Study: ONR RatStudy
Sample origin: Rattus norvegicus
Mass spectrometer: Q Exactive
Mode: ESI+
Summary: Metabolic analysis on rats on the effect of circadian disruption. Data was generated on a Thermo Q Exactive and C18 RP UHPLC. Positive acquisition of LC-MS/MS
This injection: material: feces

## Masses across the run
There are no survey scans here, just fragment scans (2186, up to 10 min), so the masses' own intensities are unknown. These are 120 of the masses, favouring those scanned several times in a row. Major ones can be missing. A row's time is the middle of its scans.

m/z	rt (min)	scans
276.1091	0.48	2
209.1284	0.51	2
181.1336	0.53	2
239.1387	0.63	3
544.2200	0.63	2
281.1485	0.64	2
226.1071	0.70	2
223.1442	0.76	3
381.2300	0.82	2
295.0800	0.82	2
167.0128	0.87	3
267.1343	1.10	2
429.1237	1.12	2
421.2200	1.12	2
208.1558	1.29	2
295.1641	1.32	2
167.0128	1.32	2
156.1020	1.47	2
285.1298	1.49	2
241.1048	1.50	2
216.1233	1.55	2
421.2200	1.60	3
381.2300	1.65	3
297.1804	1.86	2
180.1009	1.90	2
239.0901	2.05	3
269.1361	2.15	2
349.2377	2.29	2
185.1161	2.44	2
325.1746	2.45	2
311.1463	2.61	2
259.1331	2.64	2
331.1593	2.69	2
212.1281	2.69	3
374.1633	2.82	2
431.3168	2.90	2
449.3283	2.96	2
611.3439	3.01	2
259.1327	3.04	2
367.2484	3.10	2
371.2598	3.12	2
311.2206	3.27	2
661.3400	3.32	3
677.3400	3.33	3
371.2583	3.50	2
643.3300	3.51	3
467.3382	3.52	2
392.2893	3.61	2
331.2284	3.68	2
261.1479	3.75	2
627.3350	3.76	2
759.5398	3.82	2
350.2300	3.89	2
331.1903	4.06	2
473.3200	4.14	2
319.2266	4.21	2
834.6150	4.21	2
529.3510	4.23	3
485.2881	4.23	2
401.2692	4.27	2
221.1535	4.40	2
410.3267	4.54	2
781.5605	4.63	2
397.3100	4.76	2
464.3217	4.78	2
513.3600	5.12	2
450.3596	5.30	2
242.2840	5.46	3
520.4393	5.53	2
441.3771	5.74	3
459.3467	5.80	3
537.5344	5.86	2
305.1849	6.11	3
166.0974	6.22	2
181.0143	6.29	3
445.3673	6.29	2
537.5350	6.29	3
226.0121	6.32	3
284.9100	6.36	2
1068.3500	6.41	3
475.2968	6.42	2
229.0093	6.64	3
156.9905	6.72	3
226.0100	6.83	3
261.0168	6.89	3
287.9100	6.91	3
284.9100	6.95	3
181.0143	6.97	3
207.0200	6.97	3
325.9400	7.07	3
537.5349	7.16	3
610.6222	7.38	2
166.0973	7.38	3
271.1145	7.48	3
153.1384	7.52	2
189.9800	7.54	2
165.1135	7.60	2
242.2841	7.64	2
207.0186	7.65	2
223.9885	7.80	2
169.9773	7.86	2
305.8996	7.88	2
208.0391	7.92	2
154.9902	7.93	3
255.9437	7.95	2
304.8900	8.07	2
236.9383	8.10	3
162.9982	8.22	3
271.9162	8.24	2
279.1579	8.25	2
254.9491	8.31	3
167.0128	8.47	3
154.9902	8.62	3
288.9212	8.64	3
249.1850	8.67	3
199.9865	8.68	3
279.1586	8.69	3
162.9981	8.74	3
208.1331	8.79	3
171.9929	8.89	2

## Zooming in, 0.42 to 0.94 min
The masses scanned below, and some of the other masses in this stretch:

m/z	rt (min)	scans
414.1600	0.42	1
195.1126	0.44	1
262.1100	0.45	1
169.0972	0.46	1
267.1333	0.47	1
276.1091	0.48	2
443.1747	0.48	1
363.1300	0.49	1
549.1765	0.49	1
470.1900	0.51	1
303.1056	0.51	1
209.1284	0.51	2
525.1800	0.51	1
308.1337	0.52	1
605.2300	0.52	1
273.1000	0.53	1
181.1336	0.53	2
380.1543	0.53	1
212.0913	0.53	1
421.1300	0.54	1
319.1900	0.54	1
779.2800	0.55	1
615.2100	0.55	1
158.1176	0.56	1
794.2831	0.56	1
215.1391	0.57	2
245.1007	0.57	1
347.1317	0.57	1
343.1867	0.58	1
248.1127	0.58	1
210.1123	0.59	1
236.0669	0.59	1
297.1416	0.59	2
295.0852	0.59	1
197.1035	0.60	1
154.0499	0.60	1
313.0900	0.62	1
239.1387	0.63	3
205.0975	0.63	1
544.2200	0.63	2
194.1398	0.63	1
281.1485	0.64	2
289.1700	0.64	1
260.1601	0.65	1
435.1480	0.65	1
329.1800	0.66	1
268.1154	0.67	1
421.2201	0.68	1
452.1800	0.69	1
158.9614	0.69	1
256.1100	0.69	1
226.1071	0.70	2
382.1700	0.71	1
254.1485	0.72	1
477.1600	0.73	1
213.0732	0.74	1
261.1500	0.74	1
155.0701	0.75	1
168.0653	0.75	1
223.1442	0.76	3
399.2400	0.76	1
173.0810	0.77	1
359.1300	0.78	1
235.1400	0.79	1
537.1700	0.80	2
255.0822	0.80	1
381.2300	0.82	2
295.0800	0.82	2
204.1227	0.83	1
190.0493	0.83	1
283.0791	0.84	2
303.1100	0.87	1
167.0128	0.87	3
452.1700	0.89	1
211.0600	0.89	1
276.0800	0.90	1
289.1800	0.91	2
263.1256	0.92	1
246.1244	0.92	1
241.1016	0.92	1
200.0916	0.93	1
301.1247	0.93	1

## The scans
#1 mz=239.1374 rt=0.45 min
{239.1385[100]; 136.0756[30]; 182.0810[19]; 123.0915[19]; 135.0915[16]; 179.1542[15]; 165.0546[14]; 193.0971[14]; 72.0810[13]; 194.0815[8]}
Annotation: Likely formula C12H18N2O3 ([M+H]+, ion C12H19N2O3+). (p = 0.81).
Annotated peaks: 239.1385 C12H19N2O3+ precursor | 194.0815 C10H12NO3+ | 193.0971 C10H13N2O2+ | 182.0810 C9H12NO3+ | 165.0546 C9H9O3+ | 136.0756 C8H10NO+ | 135.0915 C8H11N2+ | 123.0915 C7H11N2+ | 72.0810 C4H10N+
Chance of each structure for C12H18N2O3 [M+H]+: NCCCNC(Cc1ccc(O)cc1)C(=O)O (0.37) | not listed (0.63)

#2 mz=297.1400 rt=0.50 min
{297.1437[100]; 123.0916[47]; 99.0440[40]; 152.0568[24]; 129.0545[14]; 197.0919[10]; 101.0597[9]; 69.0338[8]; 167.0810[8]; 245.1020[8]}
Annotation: Fragments with one fitting formula: 123.0916 C7H11N2+.

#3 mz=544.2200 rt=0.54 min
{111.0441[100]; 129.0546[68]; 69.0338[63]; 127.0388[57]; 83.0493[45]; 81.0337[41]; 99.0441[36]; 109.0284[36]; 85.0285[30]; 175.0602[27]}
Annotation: Fragments with one fitting formula: 85.0285 C4H5O2+. Tentative formulas, best first: C25H38NO10S+, score 0.14; C28H34NO10+, score 0.11.

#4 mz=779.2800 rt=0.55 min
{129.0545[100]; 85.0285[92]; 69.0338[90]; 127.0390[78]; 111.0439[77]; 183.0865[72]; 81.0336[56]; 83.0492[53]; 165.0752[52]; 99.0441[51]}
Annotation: Fragments with one fitting formula: 85.0285 C4H5O2+.

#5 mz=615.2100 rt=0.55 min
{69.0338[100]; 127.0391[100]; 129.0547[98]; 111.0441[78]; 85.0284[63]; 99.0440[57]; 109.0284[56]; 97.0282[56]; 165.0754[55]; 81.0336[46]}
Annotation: Fragments with one fitting formula: 85.0284 C4H5O2+.

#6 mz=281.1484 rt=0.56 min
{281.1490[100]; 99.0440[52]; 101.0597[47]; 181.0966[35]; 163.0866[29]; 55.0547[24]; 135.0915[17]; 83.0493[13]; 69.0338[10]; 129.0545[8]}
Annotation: Likely formula C14H20N2O4 ([M+H]+, ion C14H21N2O4+). (p = 0.74).
Annotated peaks: 281.1490 C14H21N2O4+ precursor | 181.0966 C9H13N2O2+ | 163.0866 C9H11N2O+ | 135.0915 C8H11N2+ | 129.0545 C6H9O3+ | 101.0597 C5H9O2+ | 99.0440 C5H7O2+ | 83.0493 C5H7O+ | 69.0338 C4H5O+ | 55.0547 C4H7+

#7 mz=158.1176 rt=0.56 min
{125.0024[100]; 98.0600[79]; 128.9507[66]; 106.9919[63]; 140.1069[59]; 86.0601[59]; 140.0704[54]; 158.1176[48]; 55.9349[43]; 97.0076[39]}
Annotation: Composition C8H16NO2+; not identified further.

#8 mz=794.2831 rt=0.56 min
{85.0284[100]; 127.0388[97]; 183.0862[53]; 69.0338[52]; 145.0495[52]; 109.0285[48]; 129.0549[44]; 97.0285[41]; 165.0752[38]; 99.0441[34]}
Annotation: Tentative composition C30H49N3NaO20+. This ion alone may not settle the call. (p = 0.74).
Annotated peaks: 183.0862 C6H15O6+ | 165.0752 C6H13O5+ | 145.0495 C6H9O4+ | 129.0549 C6H9O3+ | 127.0388 C6H7O3+ | 109.0285 C6H5O2+ | 99.0441 C5H7O2+ | 97.0285 C5H5O2+ | 85.0284 C4H5O2+ | 69.0338 C4H5O+

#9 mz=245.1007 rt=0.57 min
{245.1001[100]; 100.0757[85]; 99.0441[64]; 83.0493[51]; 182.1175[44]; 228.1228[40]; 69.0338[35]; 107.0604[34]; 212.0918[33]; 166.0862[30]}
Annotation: Precursor loses C6H10O4 to 99.0441. Fragments with one fitting formula: 107.0604 C6H7N2+.

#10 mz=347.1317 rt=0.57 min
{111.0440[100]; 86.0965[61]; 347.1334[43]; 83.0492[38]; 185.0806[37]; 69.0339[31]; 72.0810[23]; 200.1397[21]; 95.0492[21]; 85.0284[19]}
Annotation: Precursor loses C6H10O5 to 185.0806. Fragments with one fitting formula: 86.0965 C5H12N+, 85.0284 C4H5O2+, 72.0810 C4H10N+. Often a marker: 86.0965 (leucine or isoleucine immonium); isomers are possible.

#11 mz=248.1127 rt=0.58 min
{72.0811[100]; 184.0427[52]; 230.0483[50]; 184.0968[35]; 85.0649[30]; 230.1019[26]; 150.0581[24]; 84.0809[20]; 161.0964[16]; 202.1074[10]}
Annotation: Tentative composition C14H18NOS+.

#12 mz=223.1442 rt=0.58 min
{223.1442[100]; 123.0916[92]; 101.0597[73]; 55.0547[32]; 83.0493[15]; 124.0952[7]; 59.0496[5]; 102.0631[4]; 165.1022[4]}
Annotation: Tentative composition C12H19N2O2+. (p = 0.84).
Annotated peaks: 223.1442 C12H19N2O2+ precursor | 165.1022 C9H13N2O+ | 123.0916 C7H11N2+ | 101.0597 C5H9O2+ | 83.0493 C5H7O+ | 59.0496 C3H7O+ | 55.0547 C4H7+

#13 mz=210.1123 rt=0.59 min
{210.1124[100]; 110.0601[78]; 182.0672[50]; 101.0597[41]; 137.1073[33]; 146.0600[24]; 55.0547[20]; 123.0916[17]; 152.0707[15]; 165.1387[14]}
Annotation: Likely formula C11H15NO3 ([M+H]+, ion C11H16NO3+). (p = 0.83).
Annotated peaks: 210.1124 C11H16NO3+ precursor | 152.0707 C8H10NO2+ | 146.0600 C9H8NO+ | 110.0601 C6H8NO+ | 101.0597 C5H9O2+ | 55.0547 C4H7+

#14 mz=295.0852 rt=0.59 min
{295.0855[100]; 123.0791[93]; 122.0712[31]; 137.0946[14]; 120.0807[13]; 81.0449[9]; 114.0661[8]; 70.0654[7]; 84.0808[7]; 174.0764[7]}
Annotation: Tentative composition C12H15N4O3S+. (p = 0.72).
Annotated peaks: 295.0855 C12H15N4O3S+ precursor | 137.0946 C7H11N3+• | 123.0791 C6H9N3+• | 122.0712 C6H8N3+ | 120.0807 C8H10N+ | 114.0661 C4H8N3O+ | 84.0808 C5H10N+ | 81.0449 C4H5N2+ | 70.0654 C4H8N+
Chance of each structure for C12H14N4O3S [M+H]+: Cc1ncc(Cn2c(C)c(CC(=O)O)sc2=O)c(N)n1 (in silico) (0.13) | not listed (0.87)

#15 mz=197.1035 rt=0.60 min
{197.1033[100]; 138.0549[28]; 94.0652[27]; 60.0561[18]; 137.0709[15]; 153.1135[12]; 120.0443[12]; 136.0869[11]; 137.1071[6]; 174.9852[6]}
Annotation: Tentative composition C8H13N4O2+. (p = 0.75).
Annotated peaks: 197.1033 C8H13N4O2+ precursor | 153.1135 C7H13N4+ | 138.0549 C7H8NO2+ | 137.0709 C7H9N2O+ | 136.0869 C7H10N3+ | 120.0443 C7H6NO+ | 94.0652 C6H8N+

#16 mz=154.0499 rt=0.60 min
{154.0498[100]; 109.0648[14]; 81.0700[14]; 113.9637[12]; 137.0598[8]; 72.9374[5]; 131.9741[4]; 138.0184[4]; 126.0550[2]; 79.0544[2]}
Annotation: Tentative composition C7H8NO3+.

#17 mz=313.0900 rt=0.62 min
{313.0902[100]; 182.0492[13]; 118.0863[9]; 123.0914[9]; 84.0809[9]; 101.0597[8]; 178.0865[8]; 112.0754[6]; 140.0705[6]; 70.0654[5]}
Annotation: Fragments with one fitting formula: 123.0914 C7H11N2+, 118.0863 C5H12NO2+, 84.0809 C5H10N+, 70.0654 C4H8N+. Often a marker: 84.0809 (lysine or pipecolate immonium), 70.0654 (proline immonium); isomers are possible. Tentative formulas, best first: C13H12F3N4O2+, score 0.30.

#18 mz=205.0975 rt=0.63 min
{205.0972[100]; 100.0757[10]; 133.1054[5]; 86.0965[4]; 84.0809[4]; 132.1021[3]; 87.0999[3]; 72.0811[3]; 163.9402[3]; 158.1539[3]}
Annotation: Likely formula C11H12N2O2 ([M+H]+, ion C11H13N2O2+).

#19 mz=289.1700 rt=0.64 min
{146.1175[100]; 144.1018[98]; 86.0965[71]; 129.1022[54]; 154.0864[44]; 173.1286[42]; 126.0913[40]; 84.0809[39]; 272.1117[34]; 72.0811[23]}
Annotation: Fragments with one fitting formula: 86.0965 C5H12N+, 84.0809 C5H10N+, 72.0811 C4H10N+. Often a marker: 86.0965 (leucine or isoleucine immonium), 84.0809 (lysine or pipecolate immonium); isomers are possible.

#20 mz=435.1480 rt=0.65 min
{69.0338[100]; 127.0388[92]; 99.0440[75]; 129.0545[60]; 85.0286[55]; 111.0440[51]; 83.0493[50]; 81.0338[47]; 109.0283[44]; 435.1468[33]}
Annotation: Tentative composition C18H27O12+. (p = 0.50).
Annotated peaks: 435.1468 C18H27O12+ precursor | 129.0545 C6H9O3+ | 127.0388 C6H7O3+ | 111.0440 C6H7O2+ | 109.0283 C6H5O2+ | 99.0440 C5H7O2+ | 85.0286 C4H5O2+ | 83.0493 C5H7O+ | 81.0338 C5H5O+ | 69.0338 C4H5O+

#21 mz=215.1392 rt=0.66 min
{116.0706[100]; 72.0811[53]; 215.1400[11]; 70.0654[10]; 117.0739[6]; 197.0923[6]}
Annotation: Putatively Valylproline (C10H18N2O3, [M+H]+): CC(C)C(N)C(=O)N1CCCC1C(=O)O.
Annotated peaks: 215.1400 C10H19N2O3+ precursor | 116.0706 C5H10NO2+ (piece *N1CCCC1C(=O)O) | 72.0811 C4H10N+ valine immonium | 70.0654 C4H8N+ pyrrolinium (proline/pyrrolidine immonium)

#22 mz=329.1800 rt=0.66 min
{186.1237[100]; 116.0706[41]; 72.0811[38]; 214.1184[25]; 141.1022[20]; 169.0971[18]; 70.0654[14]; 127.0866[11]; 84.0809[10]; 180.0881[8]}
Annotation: [M+H]+ of C14H24N4O5; a weak lead is Asn-Val-Pro, CC(C)C(NC(=O)C(N)CC(N)=O)C(=O)N1CCCC1C(=O)O or something close to it. (p = 0.60).
Annotated peaks: 214.1184 C9H16N3O3+ | 186.1237 C8H16N3O2+ | 169.0971 C8H13N2O2+ | 141.1022 C7H13N2O+ | 127.0866 C6H11N2O+ | 116.0706 C5H10NO2+ | 84.0809 C5H10N+ | 72.0811 C4H10N+ | 70.0654 C4H8N+

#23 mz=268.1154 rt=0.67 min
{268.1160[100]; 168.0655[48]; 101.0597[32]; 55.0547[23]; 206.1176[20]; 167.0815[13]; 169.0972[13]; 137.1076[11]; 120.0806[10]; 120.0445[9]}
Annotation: Fragments with one fitting formula: 137.1076 C8H13N2+, 55.0547 C4H7+.

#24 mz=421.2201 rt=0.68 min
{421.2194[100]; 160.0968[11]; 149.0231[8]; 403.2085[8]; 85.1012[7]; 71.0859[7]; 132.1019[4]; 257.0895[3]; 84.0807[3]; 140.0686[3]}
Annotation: Precursor loses H2O to 403.2085. Fragments with one fitting formula: 85.1012 C6H13+, 84.0807 C5H10N+, 71.0859 C5H11+. Often a marker: 84.0807 (lysine or pipecolate immonium); isomers are possible.

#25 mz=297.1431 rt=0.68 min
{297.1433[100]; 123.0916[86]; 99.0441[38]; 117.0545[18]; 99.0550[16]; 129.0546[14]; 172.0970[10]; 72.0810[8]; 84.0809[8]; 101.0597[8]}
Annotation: Tentative composition C14H21N2O5+. This spectrum alone may not be enough to confirm it. (p = 0.60).
Annotated peaks: 297.1433 C14H21N2O5+ precursor | 172.0970 C8H14NO3+ | 129.0546 C6H9O3+ | 123.0916 C7H11N2+ | 117.0545 C5H9O3+ | 101.0597 C5H9O2+ | 99.0550 C4H7N2O+ | 99.0441 C5H7O2+ | 84.0809 C5H10N+ | 72.0810 C4H10N+

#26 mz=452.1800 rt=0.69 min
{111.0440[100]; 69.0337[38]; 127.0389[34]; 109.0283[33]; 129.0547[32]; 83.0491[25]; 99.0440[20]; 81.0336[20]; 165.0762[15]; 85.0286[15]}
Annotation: Fragments with one fitting formula: 85.0286 C4H5O2+. Tentative formulas, best first: C24H26N3O6+, score 0.08.

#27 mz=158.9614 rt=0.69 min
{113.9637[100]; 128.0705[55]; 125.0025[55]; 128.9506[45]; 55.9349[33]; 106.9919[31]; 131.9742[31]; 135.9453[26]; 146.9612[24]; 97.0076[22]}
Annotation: Likely salt cluster ion. (p = 0.80)

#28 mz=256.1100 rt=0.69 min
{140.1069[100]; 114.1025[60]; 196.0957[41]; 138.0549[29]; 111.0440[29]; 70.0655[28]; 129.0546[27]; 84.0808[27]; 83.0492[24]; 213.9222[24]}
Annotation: Fragments with one fitting formula: 84.0808 C5H10N+, 70.0655 C4H8N+. Often a marker: 84.0808 (lysine or pipecolate immonium), 70.0655 (proline immonium); isomers are possible.

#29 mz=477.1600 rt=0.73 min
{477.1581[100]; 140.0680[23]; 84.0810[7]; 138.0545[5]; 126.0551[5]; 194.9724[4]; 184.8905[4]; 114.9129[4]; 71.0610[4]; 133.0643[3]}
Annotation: Fragments with one fitting formula: 84.0810 C5H10N+, 71.0610 C3H7N2+. Often a marker: 84.0810 (lysine or pipecolate immonium); isomers are possible.

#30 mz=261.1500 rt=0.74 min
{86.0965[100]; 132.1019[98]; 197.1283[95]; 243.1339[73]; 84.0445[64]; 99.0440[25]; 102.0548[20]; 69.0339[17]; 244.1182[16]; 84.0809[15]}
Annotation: Not annotated.

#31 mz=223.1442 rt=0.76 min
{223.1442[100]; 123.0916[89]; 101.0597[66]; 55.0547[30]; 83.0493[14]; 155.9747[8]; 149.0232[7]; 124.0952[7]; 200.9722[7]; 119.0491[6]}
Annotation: Composition C12H19N2O2+; not identified further. (p = 0.97).
Annotated peaks: 223.1442 C12H19N2O2+ precursor | 123.0916 C7H11N2+ | 119.0491 C8H7O+ | 101.0597 C5H9O2+ | 83.0493 C5H7O+ | 55.0547 C4H7+

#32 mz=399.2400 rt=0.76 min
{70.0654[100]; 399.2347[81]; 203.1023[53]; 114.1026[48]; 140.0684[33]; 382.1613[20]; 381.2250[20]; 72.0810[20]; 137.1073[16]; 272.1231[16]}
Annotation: Fragments with one fitting formula: 137.1073 C8H13N2+, 72.0810 C4H10N+, 70.0654 C4H8N+. Often a marker: 70.0654 (proline immonium); isomers are possible.

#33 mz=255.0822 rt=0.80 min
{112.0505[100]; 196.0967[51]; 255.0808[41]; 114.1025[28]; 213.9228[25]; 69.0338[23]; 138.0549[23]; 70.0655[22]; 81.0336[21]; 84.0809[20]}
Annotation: Fragments with one fitting formula: 70.0655 C4H8N+. Often a marker: 70.0655 (proline immonium); isomers are possible.

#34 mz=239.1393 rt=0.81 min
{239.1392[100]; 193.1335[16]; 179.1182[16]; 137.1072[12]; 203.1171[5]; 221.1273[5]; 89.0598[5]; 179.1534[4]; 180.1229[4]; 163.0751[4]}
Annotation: Likely formula C12H18N2O3 ([M+H]+, ion C12H19N2O3+). (p = 0.72).
Annotated peaks: 239.1392 C12H19N2O3+ precursor | 221.1273 C12H17N2O2+ | 203.1171 C12H15N2O+ | 193.1335 C11H17N2O+ | 179.1182 C10H15N2O+ | 163.0751 C10H11O2+ | 137.1072 C8H13N2+

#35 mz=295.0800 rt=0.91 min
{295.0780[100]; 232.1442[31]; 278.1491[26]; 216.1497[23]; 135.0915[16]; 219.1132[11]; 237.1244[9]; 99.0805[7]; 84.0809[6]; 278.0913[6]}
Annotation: Fragments with one fitting formula: 84.0809 C5H10N+. Often a marker: 84.0809 (lysine or pipecolate immonium); isomers are possible.

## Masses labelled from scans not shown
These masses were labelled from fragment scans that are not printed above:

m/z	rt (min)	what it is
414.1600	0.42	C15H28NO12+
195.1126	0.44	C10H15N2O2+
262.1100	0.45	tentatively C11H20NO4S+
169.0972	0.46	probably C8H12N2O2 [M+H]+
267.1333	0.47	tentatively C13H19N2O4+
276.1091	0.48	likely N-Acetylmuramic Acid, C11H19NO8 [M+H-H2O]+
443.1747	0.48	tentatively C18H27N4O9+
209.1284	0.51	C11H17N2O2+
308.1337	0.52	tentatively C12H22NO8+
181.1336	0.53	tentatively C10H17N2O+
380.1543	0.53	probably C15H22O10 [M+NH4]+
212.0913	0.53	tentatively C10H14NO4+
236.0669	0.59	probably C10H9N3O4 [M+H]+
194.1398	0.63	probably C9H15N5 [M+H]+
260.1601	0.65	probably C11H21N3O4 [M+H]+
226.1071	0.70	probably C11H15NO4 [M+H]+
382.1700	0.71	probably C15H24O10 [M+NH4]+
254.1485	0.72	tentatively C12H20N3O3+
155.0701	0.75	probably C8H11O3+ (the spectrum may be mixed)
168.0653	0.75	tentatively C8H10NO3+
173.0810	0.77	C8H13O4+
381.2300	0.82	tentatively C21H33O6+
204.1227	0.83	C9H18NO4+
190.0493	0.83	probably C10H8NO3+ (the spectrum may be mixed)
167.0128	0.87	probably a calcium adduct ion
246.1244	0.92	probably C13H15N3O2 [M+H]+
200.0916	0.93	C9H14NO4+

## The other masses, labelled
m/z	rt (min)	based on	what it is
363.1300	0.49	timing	probably [M+H]+ of the molecule that gives 380.1543 (C15H22O10)
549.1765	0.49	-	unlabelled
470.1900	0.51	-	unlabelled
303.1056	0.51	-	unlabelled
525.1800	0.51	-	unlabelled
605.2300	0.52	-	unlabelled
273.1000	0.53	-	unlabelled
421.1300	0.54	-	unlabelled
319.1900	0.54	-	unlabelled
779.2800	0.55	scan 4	unlabelled
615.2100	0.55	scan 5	unlabelled
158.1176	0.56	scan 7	probably C8H16NO2+
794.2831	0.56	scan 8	tentatively C30H49N3NaO20+
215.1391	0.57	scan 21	putatively Valylproline, C10H18N2O3 [M+H]+
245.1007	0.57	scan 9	unlabelled
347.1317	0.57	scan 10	unlabelled
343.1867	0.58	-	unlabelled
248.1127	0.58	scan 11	tentatively C14H18NOS+
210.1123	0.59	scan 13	probably C11H15NO3 [M+H]+
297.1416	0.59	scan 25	tentatively C14H21N2O5+
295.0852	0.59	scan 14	tentatively C12H15N4O3S+
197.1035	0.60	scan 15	tentatively C8H13N4O2+
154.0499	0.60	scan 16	tentatively C7H8NO3+
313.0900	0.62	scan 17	unlabelled
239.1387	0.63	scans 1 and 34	probably C12H18N2O3 [M+H]+
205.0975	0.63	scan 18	probably C11H12N2O2 [M+H]+
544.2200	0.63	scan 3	unlabelled
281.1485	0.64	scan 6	probably C14H20N2O4 [M+H]+
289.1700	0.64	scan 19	unlabelled
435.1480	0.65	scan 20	tentatively C18H27O12+
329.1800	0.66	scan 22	tentatively Asn-Val-Pro or an isomer, C14H24N4O5 [M+H]+
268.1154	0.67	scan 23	unlabelled
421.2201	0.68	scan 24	unlabelled
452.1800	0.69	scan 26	unlabelled
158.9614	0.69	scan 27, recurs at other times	probably a salt cluster ion (perhaps background, or a peak's tail)
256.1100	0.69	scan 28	unlabelled
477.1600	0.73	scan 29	unlabelled
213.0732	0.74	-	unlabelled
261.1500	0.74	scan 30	unlabelled
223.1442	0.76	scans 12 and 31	tentatively C12H19N2O2+
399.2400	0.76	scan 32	unlabelled
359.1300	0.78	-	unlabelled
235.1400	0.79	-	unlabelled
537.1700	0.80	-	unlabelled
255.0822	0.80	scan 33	unlabelled
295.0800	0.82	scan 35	unlabelled
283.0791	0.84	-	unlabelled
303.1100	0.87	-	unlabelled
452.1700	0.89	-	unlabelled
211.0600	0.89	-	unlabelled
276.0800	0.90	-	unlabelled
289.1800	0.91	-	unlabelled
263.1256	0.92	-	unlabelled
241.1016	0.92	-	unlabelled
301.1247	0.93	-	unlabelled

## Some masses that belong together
- At 0.53 min, 2 masses probably come from one molecule, C15H22O10: 380.1543 [M+NH4]+ and 363.1300 [M+H]+.